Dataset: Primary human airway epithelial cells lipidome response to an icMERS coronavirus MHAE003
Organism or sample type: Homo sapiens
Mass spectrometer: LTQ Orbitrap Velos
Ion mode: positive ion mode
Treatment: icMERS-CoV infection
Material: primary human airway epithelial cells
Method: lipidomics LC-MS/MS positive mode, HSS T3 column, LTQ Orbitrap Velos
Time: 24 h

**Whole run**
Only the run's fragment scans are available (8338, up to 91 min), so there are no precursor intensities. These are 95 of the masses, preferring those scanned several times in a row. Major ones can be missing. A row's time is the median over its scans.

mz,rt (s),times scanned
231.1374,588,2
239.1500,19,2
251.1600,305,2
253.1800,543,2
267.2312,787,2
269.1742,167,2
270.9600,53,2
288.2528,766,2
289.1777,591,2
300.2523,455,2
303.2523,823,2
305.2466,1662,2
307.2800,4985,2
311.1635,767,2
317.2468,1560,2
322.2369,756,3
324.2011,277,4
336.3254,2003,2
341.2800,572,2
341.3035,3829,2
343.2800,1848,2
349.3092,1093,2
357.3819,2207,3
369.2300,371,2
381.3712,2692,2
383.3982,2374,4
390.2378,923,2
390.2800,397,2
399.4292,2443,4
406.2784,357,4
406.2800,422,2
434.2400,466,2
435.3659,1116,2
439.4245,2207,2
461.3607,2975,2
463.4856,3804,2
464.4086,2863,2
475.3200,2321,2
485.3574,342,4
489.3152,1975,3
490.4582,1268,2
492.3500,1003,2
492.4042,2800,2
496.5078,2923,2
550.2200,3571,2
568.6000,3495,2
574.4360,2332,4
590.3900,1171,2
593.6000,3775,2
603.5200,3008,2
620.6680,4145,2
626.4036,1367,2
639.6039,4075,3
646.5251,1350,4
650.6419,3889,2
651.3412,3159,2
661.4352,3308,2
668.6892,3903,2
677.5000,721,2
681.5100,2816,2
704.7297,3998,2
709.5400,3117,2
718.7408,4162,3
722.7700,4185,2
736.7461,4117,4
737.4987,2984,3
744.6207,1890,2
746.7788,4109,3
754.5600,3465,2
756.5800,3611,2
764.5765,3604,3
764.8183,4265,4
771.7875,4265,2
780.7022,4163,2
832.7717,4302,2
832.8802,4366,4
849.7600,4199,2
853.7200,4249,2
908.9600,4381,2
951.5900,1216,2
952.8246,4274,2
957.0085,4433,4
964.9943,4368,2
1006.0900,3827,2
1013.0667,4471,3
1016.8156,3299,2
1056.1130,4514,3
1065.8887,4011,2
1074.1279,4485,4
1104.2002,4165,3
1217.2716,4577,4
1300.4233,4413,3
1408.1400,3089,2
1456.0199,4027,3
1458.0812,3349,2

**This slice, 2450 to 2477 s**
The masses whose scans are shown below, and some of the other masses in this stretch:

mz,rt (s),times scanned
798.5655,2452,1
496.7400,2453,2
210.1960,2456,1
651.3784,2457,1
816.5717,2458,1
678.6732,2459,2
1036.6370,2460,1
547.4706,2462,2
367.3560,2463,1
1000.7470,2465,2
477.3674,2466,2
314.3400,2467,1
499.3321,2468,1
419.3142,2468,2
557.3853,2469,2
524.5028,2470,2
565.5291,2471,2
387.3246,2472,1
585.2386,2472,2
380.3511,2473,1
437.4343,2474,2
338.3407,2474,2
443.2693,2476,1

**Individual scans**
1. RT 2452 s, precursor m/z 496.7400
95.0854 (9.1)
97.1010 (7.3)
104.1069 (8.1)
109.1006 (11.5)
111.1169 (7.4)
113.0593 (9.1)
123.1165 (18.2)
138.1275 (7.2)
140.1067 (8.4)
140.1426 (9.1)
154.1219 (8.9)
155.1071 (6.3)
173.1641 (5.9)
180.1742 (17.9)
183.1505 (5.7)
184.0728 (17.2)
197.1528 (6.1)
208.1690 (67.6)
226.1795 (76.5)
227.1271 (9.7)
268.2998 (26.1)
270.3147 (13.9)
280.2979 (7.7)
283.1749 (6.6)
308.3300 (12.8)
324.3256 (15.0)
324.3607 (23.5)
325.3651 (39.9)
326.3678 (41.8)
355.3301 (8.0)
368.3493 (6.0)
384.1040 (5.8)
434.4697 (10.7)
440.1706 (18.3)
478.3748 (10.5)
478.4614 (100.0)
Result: Small ions: 155.1071 C9H15O2+, 140.1426 C9H18N+, 138.1275 C9H16N+, 123.1165 C9H15+, 111.1169 C8H15+, 109.1006 C8H13+, 104.1069 C5H14NO+, 97.1010 C7H13+, 95.0854 C7H11+.

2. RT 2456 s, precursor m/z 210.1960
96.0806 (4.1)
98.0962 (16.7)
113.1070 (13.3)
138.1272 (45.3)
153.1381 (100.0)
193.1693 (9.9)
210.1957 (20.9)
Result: Likely formula C12H23N3 ([M+H]+, ion C12H24N3+).
Fragment ions: m/z 96.0806 C6H10N+; m/z 98.0962 C6H12N+; m/z 113.1070 C6H13N2+ loss of C6H11N; m/z 138.1272 C9H16N+ loss of C3H8N2; m/z 153.1381 C9H17N2+ loss of C3H7N; m/z 193.1693 C12H21N2+ loss of NH3; m/z 210.1957 C12H24N3+ precursor

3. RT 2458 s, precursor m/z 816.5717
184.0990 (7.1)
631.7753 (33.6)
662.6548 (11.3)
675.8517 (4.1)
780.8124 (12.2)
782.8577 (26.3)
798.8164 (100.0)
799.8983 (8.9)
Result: Best ion formula, uncertain: C44H83NO10P+. A better scan would help confirm this. Much of the strong signal is not assigned to this ion.

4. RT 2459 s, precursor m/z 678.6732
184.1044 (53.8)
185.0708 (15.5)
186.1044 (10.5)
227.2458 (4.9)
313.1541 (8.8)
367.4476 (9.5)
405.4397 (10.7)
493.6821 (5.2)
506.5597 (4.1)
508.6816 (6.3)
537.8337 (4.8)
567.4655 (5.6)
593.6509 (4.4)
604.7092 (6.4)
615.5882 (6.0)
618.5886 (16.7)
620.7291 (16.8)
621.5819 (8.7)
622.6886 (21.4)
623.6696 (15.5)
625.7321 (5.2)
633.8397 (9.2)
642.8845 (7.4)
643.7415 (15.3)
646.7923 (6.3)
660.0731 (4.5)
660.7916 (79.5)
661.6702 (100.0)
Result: A weak lead: Cer 44:1;O2, C44H87NO3, [M+H]+.

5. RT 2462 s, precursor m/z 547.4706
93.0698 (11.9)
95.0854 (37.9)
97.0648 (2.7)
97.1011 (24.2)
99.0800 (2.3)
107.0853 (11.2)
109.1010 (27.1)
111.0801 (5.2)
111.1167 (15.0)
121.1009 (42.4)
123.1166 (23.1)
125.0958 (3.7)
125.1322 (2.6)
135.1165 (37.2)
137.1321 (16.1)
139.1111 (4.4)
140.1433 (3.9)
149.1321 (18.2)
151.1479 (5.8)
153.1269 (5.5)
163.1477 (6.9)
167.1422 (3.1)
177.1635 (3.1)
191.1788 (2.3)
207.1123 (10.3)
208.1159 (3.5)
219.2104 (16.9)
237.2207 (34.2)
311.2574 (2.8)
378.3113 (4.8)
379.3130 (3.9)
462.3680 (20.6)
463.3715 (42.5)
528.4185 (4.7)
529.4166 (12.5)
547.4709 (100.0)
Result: Ion formula C35H63O4+; adduct and structure open.
Fragment ions: m/z 93.0698 C7H9+; m/z 95.0854 C7H11+; m/z 97.0648 C6H9O+; m/z 97.1011 C7H13+; m/z 99.0800 C6H11O+; m/z 107.0853 C8H11+; m/z 109.1010 C8H13+; m/z 111.0801 C7H11O+; m/z 111.1167 C8H15+; m/z 121.1009 C9H13+; m/z 123.1166 C9H15+; m/z 125.0958 C8H13O+; m/z 125.1322 C9H17+; m/z 135.1165 C10H15+; m/z 137.1321 C10H17+; m/z 139.1111 C9H15O+; m/z 149.1321 C11H17+; m/z 151.1479 C11H19+; m/z 153.1269 C10H17O+; m/z 163.1477 C12H19+; m/z 167.1422 C11H19O+; m/z 177.1635 C13H21+; m/z 191.1788 C14H23+; m/z 219.2104 C16H27+; m/z 237.2207 C16H29O+; m/z 311.2574 C19H35O3+; m/z 378.3113 C24H42O3+•; m/z 462.3680 C29H50O4+•; m/z 547.4709 C35H63O4+ precursor

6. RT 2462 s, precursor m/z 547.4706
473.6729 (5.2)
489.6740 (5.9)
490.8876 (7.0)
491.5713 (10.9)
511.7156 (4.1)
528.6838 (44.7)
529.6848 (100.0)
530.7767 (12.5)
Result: Ion formula C35H63O4+; adduct and structure open. A better scan would help confirm this. Much of the strong signal is not assigned to this ion.

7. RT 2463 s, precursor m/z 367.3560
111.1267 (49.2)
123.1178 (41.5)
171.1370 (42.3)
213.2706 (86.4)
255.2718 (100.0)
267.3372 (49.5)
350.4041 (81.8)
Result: Likely formula C24H46O2 ([M+H]+, ion C24H47O2+). Much of the strong signal is not assigned to this ion.

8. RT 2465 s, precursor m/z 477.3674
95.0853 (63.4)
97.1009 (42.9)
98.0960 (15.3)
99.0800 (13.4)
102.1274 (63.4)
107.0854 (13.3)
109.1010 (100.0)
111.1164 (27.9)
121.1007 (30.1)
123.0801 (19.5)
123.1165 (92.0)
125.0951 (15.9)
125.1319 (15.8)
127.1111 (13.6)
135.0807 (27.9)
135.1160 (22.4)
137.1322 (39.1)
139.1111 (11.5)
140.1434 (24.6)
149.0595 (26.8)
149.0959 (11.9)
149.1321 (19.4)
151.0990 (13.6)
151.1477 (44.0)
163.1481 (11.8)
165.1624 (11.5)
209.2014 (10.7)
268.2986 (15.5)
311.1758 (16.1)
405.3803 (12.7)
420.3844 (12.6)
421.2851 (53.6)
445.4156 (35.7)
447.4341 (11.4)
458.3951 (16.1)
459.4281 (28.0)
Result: Small ions: 163.1481 C12H19+, 151.1477 C11H19+, 149.1321 C11H17+, 140.1434 C9H18N+, 137.1322 C10H17+, 135.1160 C10H15+, 135.0807 C9H11O+, 125.1319 C9H17+, 123.1165 C9H15+, 121.1007 C9H13+, 111.1164 C8H15+, 109.1010 C8H13+, 107.0854 C8H11+, 102.1274 C6H16N+, 98.0960 C6H12N+, 97.1009 C7H13+, 95.0853 C7H11+. Tentative formulas, best first: C28H49N2O4+ 0.29.

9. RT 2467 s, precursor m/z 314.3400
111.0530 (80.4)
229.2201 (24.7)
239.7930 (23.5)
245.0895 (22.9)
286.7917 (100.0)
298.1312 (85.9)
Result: Best ion formula, uncertain: C20H44NO+. A better scan would help confirm this. Much of the strong signal is not assigned to this ion.

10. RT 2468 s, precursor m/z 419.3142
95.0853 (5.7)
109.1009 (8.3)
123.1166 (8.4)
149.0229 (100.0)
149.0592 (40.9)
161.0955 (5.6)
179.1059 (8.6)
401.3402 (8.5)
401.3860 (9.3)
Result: Ion formula C26H43O4+; adduct and structure open. A better scan would help confirm this.
Fragment ions: m/z 95.0853 C7H11+; m/z 109.1009 C8H13+; m/z 123.1166 C9H15+; m/z 149.0229 C8H5O3+; m/z 149.0592 C9H9O2+; m/z 161.0955 C11H13O+; m/z 179.1059 C11H15O2+

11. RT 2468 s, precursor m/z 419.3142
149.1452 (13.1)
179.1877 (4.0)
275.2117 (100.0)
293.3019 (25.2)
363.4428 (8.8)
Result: Ion formula C26H43O4+; adduct and structure open. A better scan would help confirm this. Much of the strong signal is not assigned to this ion.

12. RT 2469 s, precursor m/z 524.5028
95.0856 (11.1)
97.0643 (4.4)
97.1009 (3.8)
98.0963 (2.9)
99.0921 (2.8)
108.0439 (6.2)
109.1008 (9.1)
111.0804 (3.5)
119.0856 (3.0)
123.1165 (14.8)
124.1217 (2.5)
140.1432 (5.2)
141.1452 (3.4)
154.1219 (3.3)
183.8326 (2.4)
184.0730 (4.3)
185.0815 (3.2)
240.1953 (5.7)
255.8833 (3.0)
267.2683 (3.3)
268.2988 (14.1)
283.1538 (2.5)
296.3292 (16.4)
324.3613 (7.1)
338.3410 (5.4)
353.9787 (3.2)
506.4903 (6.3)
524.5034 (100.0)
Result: Best ion formula, uncertain: C33H66NO3+.
Fragment ions: m/z 95.0856 C7H11+; m/z 97.0643 C6H9O+; m/z 97.1009 C7H13+; m/z 98.0963 C6H12N+; m/z 108.0439 C6H6NO+; m/z 109.1008 C8H13+; m/z 111.0804 C7H11O+; m/z 119.0856 C9H11+; m/z 123.1165 C9H15+; m/z 140.1432 C9H18N+; m/z 154.1219 C9H16NO+; m/z 240.1953 C14H26NO2+; m/z 267.2683 C18H35O+; m/z 268.2988 C18H38N+; m/z 296.3292 C20H42N+; m/z 324.3613 C22H46N+; m/z 338.3410 C22H44NO+; m/z 506.4903 C33H64NO2+ loss of H2O; m/z 524.5034 C33H66NO3+ precursor

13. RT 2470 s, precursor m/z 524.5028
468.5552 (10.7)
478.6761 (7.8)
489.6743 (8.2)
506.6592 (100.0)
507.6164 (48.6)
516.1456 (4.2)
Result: Best ion formula, uncertain: C33H66NO3+. A better scan would help confirm this.

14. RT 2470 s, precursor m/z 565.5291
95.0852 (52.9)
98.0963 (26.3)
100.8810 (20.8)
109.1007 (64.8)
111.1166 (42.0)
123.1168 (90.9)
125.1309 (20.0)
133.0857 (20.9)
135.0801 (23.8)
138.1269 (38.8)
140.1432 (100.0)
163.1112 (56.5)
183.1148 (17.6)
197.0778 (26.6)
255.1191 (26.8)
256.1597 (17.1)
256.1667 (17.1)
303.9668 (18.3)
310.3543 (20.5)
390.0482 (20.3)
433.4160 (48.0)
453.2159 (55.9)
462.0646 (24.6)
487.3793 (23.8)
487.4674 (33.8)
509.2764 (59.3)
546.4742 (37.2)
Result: Tentative formulas, best first: C35H69N2O3+ 0.58. The first would be C35H68N2O3 as [M+H]+. If C35H69N2O3+: peaks explained: 433.4160 C28H53N2O+, 163.1112 C11H15O+, 140.1432 C9H18N+, 138.1269 C9H16N+, 135.0801 C9H11O+, 123.1168 C9H15+, 111.1166 C8H15+, 109.1007 C8H13+, 98.0963 C6H12N+, 95.0852 C7H11+.

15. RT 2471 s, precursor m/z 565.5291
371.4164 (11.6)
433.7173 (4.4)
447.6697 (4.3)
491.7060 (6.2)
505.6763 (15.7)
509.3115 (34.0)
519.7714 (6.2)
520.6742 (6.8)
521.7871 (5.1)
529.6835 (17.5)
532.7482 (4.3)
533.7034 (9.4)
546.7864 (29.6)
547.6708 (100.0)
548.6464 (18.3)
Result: Best ion formula, uncertain: C35H69N2O3+. Another ion of the same compound would help confirm this.

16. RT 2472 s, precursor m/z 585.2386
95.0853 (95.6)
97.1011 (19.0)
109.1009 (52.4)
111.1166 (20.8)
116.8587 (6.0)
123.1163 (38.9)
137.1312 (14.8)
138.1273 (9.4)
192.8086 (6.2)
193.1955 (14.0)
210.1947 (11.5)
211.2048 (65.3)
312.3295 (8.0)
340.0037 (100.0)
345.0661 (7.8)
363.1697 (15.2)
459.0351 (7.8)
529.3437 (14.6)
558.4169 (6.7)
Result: Small ions: 138.1273 C9H16N+, 123.1163 C9H15+, 111.1166 C8H15+, 109.1009 C8H13+, 97.1011 C7H13+, 95.0853 C7H11+.

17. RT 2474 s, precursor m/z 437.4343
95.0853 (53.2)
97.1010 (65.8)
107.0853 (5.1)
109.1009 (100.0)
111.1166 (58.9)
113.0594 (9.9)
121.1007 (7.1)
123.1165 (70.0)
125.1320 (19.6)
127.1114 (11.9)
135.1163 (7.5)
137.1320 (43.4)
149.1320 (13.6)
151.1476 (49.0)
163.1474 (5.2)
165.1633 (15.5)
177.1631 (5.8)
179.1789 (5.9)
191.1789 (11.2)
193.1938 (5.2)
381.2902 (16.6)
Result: Likely formula C29H56O2 ([M+H]+, ion C29H57O2+).
Fragment ions: m/z 95.0853 C7H11+; m/z 97.1010 C7H13+; m/z 107.0853 C8H11+; m/z 109.1009 C8H13+; m/z 111.1166 C8H15+; m/z 113.0594 C6H9O2+; m/z 121.1007 C9H13+; m/z 123.1165 C9H15+; m/z 125.1320 C9H17+; m/z 127.1114 C8H15O+; m/z 135.1163 C10H15+; m/z 137.1320 C10H17+; m/z 149.1320 C11H17+; m/z 151.1476 C11H19+; m/z 163.1474 C12H19+; m/z 165.1633 C12H21+; m/z 177.1631 C13H21+; m/z 179.1789 C13H23+; m/z 191.1789 C14H23+; m/z 193.1938 C14H25+

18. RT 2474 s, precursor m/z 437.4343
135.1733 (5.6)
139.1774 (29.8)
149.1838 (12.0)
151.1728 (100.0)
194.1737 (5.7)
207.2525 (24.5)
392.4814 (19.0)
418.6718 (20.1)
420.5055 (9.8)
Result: Ion formula C29H57O2+; adduct and structure open. A better scan would help confirm this. Much of the strong signal is not assigned to this ion.

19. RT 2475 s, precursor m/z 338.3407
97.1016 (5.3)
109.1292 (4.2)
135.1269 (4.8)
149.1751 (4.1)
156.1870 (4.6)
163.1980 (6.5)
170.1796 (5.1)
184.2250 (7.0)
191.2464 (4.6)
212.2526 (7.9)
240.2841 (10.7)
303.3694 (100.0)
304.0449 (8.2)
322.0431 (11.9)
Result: Ion formula C22H44NO+; adduct and structure open. A better scan would help confirm this. Much of the strong signal is not assigned to this ion.

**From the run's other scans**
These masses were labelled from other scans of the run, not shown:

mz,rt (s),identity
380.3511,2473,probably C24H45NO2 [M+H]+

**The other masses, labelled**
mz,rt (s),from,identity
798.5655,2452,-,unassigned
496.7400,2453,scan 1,unassigned
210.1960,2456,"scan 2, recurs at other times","probably C12H23N3 [M+H]+ (perhaps background, or a peak's tail)"
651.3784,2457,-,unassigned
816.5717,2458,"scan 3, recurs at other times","tentatively C44H83NO10P+ (the spectrum may be mixed) (perhaps background, or a peak's tail)"
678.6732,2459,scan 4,"tentatively Cer 44:1;O2, C44H87NO3 [M+H]+"
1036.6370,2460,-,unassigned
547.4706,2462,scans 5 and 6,C35H63O4+
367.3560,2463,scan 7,probably C24H46O2 [M+H]+ (the spectrum may be mixed)
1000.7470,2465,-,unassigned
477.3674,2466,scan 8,unassigned
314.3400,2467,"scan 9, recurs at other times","tentatively C20H44NO+ (the spectrum may be mixed) (perhaps background, or a peak's tail)"
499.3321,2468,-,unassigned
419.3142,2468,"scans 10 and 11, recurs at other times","probably C26H43O4+ (perhaps background, or a peak's tail)"
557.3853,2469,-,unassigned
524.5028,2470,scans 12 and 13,tentatively C33H66NO3+
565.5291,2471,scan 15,tentatively C35H69N2O3+
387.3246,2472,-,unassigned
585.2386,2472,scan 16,unassigned
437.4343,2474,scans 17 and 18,probably C29H56O2 [M+H]+
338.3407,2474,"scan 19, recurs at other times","probably C22H44NO+ (the spectrum may be mixed) (perhaps background, or a peak's tail)"
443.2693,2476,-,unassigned